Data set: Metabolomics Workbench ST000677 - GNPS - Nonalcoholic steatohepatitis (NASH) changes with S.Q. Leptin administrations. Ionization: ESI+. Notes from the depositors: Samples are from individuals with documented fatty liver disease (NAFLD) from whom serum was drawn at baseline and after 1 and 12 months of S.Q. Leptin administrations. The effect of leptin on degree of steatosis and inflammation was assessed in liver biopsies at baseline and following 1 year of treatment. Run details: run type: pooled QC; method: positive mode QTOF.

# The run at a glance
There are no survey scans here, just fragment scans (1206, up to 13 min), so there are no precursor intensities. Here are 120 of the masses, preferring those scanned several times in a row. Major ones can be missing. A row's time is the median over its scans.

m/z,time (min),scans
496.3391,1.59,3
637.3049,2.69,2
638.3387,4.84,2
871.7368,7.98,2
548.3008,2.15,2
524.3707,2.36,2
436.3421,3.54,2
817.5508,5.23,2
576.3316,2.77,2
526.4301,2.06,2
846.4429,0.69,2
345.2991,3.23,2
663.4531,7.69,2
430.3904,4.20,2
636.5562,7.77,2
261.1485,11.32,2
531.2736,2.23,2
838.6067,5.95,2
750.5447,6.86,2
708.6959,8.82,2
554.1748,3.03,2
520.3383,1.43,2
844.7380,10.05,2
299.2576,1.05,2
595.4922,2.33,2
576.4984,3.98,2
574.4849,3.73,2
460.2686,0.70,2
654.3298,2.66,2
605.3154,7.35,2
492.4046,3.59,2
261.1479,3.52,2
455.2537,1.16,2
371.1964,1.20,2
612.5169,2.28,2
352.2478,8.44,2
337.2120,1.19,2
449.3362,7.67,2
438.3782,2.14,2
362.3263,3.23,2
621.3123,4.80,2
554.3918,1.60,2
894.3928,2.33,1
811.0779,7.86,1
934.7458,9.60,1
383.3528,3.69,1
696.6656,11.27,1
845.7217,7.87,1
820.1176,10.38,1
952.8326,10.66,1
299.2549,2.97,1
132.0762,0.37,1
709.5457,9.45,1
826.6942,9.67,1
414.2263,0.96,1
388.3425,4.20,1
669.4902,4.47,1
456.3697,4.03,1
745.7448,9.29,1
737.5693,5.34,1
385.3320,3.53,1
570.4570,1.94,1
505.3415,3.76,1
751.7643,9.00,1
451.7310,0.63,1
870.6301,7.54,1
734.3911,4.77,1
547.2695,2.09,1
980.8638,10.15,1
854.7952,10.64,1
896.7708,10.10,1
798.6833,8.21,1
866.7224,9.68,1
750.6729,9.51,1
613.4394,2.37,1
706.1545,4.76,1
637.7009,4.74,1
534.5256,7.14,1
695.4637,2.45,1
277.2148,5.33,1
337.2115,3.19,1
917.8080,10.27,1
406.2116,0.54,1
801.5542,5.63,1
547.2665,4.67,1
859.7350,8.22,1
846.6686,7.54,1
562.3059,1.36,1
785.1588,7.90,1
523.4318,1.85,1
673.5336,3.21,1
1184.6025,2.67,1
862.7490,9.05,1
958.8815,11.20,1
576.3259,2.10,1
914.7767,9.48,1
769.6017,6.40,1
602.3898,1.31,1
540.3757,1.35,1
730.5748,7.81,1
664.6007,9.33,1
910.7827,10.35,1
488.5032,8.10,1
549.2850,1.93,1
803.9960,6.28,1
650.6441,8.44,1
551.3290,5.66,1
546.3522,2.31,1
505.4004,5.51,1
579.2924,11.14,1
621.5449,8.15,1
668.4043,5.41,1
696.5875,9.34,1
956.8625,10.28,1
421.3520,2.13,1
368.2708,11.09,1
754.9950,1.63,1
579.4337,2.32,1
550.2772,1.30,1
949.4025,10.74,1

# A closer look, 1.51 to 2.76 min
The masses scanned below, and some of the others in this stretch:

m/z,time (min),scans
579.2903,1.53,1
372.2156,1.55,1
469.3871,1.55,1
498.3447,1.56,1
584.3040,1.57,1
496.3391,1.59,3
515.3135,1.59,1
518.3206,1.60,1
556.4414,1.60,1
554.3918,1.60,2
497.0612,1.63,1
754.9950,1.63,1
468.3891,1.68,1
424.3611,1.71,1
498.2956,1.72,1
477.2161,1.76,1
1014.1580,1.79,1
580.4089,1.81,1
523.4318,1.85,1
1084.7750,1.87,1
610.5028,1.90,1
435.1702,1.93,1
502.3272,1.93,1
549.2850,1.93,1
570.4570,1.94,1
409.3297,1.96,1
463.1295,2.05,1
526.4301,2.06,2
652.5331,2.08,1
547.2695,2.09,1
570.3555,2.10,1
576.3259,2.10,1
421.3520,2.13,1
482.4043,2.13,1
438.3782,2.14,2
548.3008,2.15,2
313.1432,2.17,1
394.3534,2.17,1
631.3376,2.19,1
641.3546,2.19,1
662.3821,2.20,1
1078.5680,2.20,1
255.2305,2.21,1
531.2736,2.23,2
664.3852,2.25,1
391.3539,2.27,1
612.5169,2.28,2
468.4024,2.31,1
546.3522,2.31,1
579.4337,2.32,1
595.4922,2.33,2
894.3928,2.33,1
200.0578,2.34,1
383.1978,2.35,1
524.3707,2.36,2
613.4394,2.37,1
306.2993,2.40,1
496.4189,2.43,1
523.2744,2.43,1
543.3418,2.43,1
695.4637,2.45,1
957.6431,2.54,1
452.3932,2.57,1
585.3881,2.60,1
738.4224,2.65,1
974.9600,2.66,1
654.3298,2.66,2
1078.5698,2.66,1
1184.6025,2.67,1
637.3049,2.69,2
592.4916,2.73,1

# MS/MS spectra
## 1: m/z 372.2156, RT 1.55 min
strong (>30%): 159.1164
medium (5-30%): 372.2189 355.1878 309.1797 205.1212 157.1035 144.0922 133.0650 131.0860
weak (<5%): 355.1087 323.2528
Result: Mass differences fit NH3 to 355.1878. Small ions: 159.1164 C12H15+, 131.0860 C10H11+.

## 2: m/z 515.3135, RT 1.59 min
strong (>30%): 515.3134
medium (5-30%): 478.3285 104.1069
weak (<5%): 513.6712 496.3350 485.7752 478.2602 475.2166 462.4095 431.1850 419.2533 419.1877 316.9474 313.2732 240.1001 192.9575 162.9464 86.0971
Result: Small ions: 104.1069 C5H14NO+, 86.0971 C5H12N+. Often a marker: 104.1069 (choline); isomers are possible.

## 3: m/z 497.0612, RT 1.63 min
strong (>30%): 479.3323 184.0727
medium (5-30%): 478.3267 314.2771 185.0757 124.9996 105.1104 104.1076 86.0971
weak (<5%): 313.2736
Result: Small ions: 104.1076 C5H14NO+, 86.0971 C5H12N+. Often a marker: 104.1076 (choline); isomers are possible.

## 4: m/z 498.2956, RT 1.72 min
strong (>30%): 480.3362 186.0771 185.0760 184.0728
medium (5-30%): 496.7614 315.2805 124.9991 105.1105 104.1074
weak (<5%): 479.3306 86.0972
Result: Tentatively the lipid LPC 18:4 (C26H46NO7P, [M+H-H2O]+).

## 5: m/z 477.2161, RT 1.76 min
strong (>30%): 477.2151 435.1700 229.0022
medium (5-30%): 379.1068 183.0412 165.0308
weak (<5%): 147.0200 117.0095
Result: Tentative composition C22H39O7P2+. Confidence 0.74. Likely class: Benzene and substituted derivatives.
Annotated peaks: m/z 147.0200 C5H8O3P+ | m/z 165.0308 C5H10O4P+ | m/z 229.0022 C5H11O6P2+ | m/z 379.1068 C15H25O7P2+ | m/z 435.1700 C19H33O7P2+ | m/z 477.2151 C22H39O7P2+ precursor

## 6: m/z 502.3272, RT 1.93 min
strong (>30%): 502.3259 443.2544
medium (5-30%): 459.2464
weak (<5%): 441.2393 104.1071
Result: Likely the lipid LPC O-16:1 (C24H50NO6P, [M+Na]+). Confidence 0.83.
Annotated peaks: m/z 104.1071 C5H14NO+ | m/z 443.2544 C21H41NaO6P+ | m/z 502.3259 C24H50NNaO6P+ precursor

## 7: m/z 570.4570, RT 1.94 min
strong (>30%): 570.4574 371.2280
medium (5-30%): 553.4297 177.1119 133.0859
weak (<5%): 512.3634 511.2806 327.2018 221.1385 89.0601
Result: Ion C29H64NO9+, likely [M+NH4]+ of C29H60O9; structure open. Confidence 0.96. Likely class: Organooxygen compounds.
Annotated peaks: m/z 89.0601 C4H9O2+ | m/z 133.0859 C6H13O3+ | m/z 177.1119 C8H17O4+ | m/z 221.1385 C10H21O5+ | m/z 327.2018 C14H31O8+ | m/z 371.2280 C16H35O9+ | m/z 553.4297 C29H61O9+ | m/z 570.4574 C29H64NO9+ precursor
Chance of each structure for C29H60O9 [M+NH4]+: CCCCCCCCCCCC(C)OCCOCCOCCOCCOCCOCCOCCOCCO (23%) | CCCCCCCCCCCCCOCCOCCOCCOCCOCCOCCOCCOCCO (6%) | CCCCCCC(CCCCCC)OCCOCCOCCOCCOCCOCCOCCOCCO (in silico) (3%) | something else (68%)

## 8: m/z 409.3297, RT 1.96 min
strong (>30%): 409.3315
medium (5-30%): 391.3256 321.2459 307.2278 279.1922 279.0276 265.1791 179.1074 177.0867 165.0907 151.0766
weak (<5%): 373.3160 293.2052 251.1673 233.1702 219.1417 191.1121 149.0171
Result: No annotation.

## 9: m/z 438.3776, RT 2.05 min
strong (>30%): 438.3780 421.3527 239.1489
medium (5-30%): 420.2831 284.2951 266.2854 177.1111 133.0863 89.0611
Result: Ion C23H52NO6+, likely [M+NH4]+ of C23H48O6; structure open. Confidence 0.98. Likely class: Organooxygen compounds.
Annotated peaks: m/z 239.1489 C10H23O6+ | m/z 421.3527 C23H49O6+ | m/z 438.3780 C23H52NO6+ precursor
Chance of each structure for C23H48O6 [M+NH4]+: 2-[2-[2-[2-(2-tridecoxyethoxy)ethoxy]ethoxy]ethoxy]ethanol, CCCCCCCCCCCCCOCCOCCOCCOCCOCCO (20%) | CCCCCCCCCCCC(C)OCCOCCOCCOCCOCCO (in silico) (8%) | CC(C)CC(C)CCCC(C)CCOCCOCCOCCOCCOCCO (3%) | something else (69%)

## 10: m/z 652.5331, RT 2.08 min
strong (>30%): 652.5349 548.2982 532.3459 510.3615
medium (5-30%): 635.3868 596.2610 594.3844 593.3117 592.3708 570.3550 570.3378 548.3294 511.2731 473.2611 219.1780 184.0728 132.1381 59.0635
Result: Small ions: 132.1381 C7H18NO+.

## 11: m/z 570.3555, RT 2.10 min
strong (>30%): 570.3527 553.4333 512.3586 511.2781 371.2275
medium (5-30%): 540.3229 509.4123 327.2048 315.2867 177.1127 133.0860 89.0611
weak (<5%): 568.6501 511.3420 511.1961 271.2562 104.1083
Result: Composition C28H54NNaO7P+; not identified further.

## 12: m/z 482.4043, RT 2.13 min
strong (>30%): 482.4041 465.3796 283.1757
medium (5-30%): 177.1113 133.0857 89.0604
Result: Ion C25H56NO7+, likely [M+NH4]+ of C25H52O7; structure open. Confidence 0.94. Likely class: Organooxygen compounds.
Annotated peaks: m/z 283.1757 C12H27O7+ | m/z 465.3796 C25H53O7+ | m/z 482.4041 C25H56NO7+ precursor
Chance of each structure for C25H52O7 [M+NH4]+: CCCCCCCCCCCCCOCCOCCOCCOCCOCCOCCO (22%) | CCCCCCCCCCCC(C)OCCOCCOCCOCCOCCOCCO (in silico) (10%) | something else (68%)

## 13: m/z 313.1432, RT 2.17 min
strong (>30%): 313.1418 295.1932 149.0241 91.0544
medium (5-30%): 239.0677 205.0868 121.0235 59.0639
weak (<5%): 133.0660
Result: [M+H]+ of C19H20O4: Benzyl butyl phthalate, CCCCOC(=O)c1ccccc1C(=O)OCc1ccccc1, or an isomer much like it. Confidence 0.93. Likely class: Benzene and substituted derivatives.
Annotated peaks: m/z 91.0544 C7H7+ | m/z 149.0241 C8H5O3+ | m/z 205.0868 C12H13O3+ | m/z 313.1418 C19H21O4+ precursor

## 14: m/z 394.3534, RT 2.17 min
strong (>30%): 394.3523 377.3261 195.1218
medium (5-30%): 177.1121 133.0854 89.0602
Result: Ion C21H48NO5+, likely [M+NH4]+ of C21H44O5; structure open. Confidence 0.95. Likely class: Organooxygen compounds.
Annotated peaks: m/z 195.1218 C8H19O5+ | m/z 377.3261 C21H45O5+ | m/z 394.3523 C21H48NO5+ precursor
Chance of each structure for C21H44O5 [M+NH4]+: 2-[2-[2-(2-tridecoxyethoxy)ethoxy]ethoxy]ethanol, CCCCCCCCCCCCCOCCOCCOCCOCCO (26%) | 2-[2-[2-[2-(11-methyldodecoxy)ethoxy]ethoxy]ethoxy]ethanol, CC(C)CCCCCCCCCCOCCOCCOCCOCCO (3%) | something else (71%)

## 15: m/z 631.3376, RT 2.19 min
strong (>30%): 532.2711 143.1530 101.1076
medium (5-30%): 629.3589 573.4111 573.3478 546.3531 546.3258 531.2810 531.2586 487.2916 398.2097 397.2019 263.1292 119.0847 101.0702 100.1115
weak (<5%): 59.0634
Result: Small ions: 119.0847 C9H11+, 101.1076 C5H13N2+, 101.0702 C4H9N2O+, 100.1115 C6H14N+.

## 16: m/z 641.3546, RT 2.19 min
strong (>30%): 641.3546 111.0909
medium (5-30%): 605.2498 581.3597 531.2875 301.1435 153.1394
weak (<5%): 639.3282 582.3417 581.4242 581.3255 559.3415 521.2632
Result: Small ions: 153.1394 C9H17N2+, 111.0909 C6H11N2+.

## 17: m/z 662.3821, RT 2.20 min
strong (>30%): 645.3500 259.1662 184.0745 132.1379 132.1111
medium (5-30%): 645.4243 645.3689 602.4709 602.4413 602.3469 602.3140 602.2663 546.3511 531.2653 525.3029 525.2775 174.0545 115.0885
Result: phosphatidylcholine; PC 28:8; C36H56NO8P; [M+H]+.
Annotated peaks: m/z 132.1379 C7H18NO+ | m/z 174.0545 C10H8NO2+ | m/z 525.3029 C35H41O4+ | m/z 531.2653 C33H40O4P+

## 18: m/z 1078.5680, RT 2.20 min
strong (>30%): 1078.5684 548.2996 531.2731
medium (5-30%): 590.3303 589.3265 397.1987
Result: Tentative composition C66H80NO12+. Another ion of the same compound would help confirm this. Much of the strong signal is not assigned to this ion.

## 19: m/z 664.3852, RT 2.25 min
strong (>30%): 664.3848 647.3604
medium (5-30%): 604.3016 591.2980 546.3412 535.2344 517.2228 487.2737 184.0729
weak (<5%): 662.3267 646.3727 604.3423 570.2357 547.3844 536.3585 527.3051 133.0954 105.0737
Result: Mass differences fit NH3 to 647.3604.

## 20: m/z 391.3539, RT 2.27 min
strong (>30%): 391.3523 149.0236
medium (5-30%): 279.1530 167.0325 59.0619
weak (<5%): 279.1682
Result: Tentative composition C21H47N2O4+. Another ion of the same compound would help confirm this.

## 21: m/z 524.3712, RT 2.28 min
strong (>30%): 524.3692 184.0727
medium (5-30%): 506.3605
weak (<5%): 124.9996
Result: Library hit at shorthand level: LPC 18:0 | C26H54NO7P | [M+H]+. Compound class: lysophosphatidylcholine.
Annotated peaks: m/z 184.0727 C5H15NO4P+ | m/z 506.3605 C26H53NO6P+ | m/z 524.3692 C26H55NO7P+ precursor

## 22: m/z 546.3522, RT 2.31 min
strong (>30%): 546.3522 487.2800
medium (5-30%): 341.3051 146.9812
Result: Appears at about the same time as scan 21, and together they fit one molecule, C26H54NO7P, as [M+H]+ there and [M+Na]+ here. Likely the lipid LPC 18:0 (C26H54NO7P, [M+Na]+). Confidence 0.74.
Annotated peaks: m/z 146.9812 C2H5NaO4P+ | m/z 341.3051 C21H41O3+ | m/z 487.2800 C23H45NaO7P+ | m/z 546.3522 C26H54NNaO7P+ precursor

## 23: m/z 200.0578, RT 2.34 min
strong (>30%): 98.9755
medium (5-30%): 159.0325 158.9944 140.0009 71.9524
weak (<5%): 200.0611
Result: Likely calcium adduct ion: CaC7H14NO3+. Confidence 0.58.

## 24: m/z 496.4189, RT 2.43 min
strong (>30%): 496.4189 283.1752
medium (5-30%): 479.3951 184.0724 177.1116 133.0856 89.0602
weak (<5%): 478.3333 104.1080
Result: Ion C26H58NO7+, likely [M+NH4]+ of C26H54O7; structure open. Confidence 0.98. Likely class: Organooxygen compounds.
Annotated peaks: m/z 283.1752 C12H27O7+ | m/z 479.3951 C26H55O7+ | m/z 496.4189 C26H58NO7+ precursor
Chance of each structure for C26H54O7 [M+NH4]+: 3,6,9,12,15,18-Hexaoxadotriacontan-1-ol, CCCCCCCCCCCCCCOCCOCCOCCOCCOCCOCCO (48%) | CCCCCCCCCCCCC(C)OCCOCCOCCOCCOCCOCCO (in silico) (5%) | something else (47%)

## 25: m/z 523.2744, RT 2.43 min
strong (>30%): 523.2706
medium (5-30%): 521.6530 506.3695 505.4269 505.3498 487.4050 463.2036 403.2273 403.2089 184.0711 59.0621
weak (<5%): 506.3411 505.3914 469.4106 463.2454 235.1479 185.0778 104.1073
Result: Small ions: 104.1073 C5H14NO+. Often a marker: 104.1073 (choline); isomers are possible.

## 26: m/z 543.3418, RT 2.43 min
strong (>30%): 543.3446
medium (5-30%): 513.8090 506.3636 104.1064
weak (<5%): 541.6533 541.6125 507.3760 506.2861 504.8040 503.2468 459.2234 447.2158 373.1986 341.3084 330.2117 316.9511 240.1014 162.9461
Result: Small ions: 104.1064 C5H14NO+. Often a marker: 104.1064 (choline); isomers are possible.

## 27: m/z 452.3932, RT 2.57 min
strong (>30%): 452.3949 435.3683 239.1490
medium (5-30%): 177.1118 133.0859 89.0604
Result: Ion C24H54NO6+, likely [M+NH4]+ of C24H50O6; structure open. Confidence 0.98. Likely class: Organooxygen compounds.
Annotated peaks: m/z 239.1490 C10H23O6+ | m/z 435.3683 C24H51O6+ | m/z 452.3949 C24H54NO6+ precursor
Chance of each structure for C24H50O6 [M+NH4]+: CCCCCCCCCCCCCCOCCOCCOCCOCCOCCO (43%) | CCCCCCCCCCCCC(C)OCCOCCOCCOCCOCCO (in silico) (5%) | something else (52%)

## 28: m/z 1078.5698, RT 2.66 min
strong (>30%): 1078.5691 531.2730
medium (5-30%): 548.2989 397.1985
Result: Tentative composition C66H80NO12+. Another ion of the same compound would help confirm this. Much of the strong signal is not assigned to this ion.

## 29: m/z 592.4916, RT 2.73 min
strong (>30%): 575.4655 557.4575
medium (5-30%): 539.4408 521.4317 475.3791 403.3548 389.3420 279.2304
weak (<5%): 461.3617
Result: Ion C36H66NO5+, likely [M+NH4]+ of C36H62O5; structure open. Confidence 0.93.
Annotated peaks: m/z 279.2304 C18H31O2+ | m/z 389.3420 C26H45O2+ | m/z 403.3548 C27H47O2+ | m/z 461.3617 C29H49O4+ | m/z 475.3791 C30H51O4+ | m/z 557.4575 C36H61O4+ | m/z 575.4655 C36H63O5+

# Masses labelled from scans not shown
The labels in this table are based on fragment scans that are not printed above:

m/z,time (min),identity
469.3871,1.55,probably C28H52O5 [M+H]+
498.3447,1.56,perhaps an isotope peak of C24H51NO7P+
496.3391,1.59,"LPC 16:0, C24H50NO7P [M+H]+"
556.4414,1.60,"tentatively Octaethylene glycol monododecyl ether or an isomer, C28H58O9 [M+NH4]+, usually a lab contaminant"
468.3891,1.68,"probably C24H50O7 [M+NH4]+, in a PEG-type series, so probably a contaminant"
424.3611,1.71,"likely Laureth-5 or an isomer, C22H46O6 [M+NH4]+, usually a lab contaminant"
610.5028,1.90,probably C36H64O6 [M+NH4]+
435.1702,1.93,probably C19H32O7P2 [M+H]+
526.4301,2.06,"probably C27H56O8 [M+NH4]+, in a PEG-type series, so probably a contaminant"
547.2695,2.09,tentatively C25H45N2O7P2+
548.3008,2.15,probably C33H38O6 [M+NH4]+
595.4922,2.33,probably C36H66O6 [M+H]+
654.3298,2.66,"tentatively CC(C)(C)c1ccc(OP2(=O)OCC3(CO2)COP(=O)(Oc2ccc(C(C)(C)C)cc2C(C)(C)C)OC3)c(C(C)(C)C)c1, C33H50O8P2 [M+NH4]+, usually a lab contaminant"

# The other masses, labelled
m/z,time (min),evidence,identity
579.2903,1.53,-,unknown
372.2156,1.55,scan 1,unknown
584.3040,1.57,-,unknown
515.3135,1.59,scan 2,unknown
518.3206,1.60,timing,probably [M+Na]+ of the molecule that gives 496.3391 (LPC 16:0)
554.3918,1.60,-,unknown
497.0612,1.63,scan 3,unknown
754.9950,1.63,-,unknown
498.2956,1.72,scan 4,"tentatively LPC 18:4, C26H46NO7P [M+H-H2O]+"
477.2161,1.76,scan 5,tentatively C22H39O7P2+
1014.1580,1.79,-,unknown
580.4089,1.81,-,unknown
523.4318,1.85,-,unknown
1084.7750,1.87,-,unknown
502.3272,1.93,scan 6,"likely LPC O-16:1, C24H50NO6P [M+Na]+"
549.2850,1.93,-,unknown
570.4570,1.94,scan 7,"probably C29H60O9 [M+NH4]+, in a PEG-type series, so probably a contaminant"
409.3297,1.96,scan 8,unknown
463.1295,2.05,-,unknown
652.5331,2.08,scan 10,unknown
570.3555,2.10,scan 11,probably C28H54NNaO7P+
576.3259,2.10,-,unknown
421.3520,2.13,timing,"probably [M+H]+ of the molecule that gives 438.3782 (C23H48O6), in a PEG-type series, so probably a contaminant"
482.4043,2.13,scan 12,"probably C25H52O7 [M+NH4]+, in a PEG-type series, so probably a contaminant"
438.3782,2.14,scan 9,"probably C23H48O6 [M+NH4]+, in a PEG-type series, so probably a contaminant"
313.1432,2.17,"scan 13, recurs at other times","Benzyl butyl phthalate or an isomer, C19H20O4 [M+H]+, usually a lab contaminant (perhaps background, or a peak's tail)"
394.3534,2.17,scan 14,"probably C21H44O5 [M+NH4]+, in a PEG-type series, so probably a contaminant"
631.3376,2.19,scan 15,unknown
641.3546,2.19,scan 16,unknown
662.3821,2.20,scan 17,"PC 28:8, C36H56NO8P [M+H]+"
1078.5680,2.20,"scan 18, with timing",probably [2M+NH4]+ of the molecule that gives 548.3008 (C33H38O6)
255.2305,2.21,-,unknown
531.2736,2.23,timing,probably [M+H]+ of the molecule that gives 548.3008 (C33H38O6)
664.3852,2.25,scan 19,unknown
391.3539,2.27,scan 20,tentatively C21H47N2O4+
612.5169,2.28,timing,probably [M+NH4]+ of the molecule that gives 595.4922 (C36H66O6)
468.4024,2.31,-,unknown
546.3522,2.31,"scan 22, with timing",probably [M+Na]+ of the molecule that gives 524.3707 (putatively LPC 18:0)
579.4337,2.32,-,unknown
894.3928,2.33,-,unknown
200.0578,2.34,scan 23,probably a calcium adduct ion
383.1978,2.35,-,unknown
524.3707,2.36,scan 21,"putatively LPC 18:0, C26H54NO7P [M+H]+"
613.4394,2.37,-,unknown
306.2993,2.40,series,"likely a PEG-type polymer or detergent, one of a series 44.026 Da apart in neutral mass"
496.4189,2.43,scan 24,"probably C26H54O7 [M+NH4]+, in a PEG-type series, so probably a contaminant"
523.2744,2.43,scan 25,unknown
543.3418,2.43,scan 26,unknown
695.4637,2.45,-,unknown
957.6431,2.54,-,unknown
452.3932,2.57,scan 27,"probably C24H50O6 [M+NH4]+, in a PEG-type series, so probably a contaminant"
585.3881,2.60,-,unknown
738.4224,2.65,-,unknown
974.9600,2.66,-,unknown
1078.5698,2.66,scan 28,tentatively C66H80NO12+ (the spectrum may be mixed)
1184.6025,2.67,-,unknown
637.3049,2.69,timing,"probably [M+H]+ of the molecule that gives 654.3298 (C33H50O8P2), usually a lab contaminant"
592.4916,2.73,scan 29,probably C36H62O5 [M+NH4]+

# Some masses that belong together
- At 1.59 min, 2 masses probably come from one molecule, LPC 16:0 (C24H50NO7P): 496.3391 [M+H]+ and 518.3206 [M+Na]+.
- At 2.14 min, 2 masses probably come from one molecule, C23H48O6, in a PEG-type series, so probably a contaminant: 438.3782 [M+NH4]+ and 421.3520 [M+H]+.
- At 2.15 min, 3 masses probably come from one molecule, C33H38O6: 548.3008 [M+NH4]+, 531.2736 [M+H]+ and 1078.5680 [2M+NH4]+.
- At 2.33 min, 2 masses probably come from one molecule, C36H66O6: 595.4922 [M+H]+ and 612.5169 [M+NH4]+.
- At 2.36 min, 2 masses probably come from one molecule, putatively LPC 18:0 (C26H54NO7P): 524.3707 [M+H]+ and 546.3522 [M+Na]+.
- At 2.66 min, 2 masses probably come from one molecule, tentatively CC(C)(C)c1ccc(OP2(=O)OCC3(CO2)COP(=O)(Oc2ccc(C(C)(C)C)cc2C(C)(C)C)OC3)c(C(C)(C)C)c1 (C33H50O8P2), usually a lab contaminant: 654.3298 [M+NH4]+ and 637.3049 [M+H]+.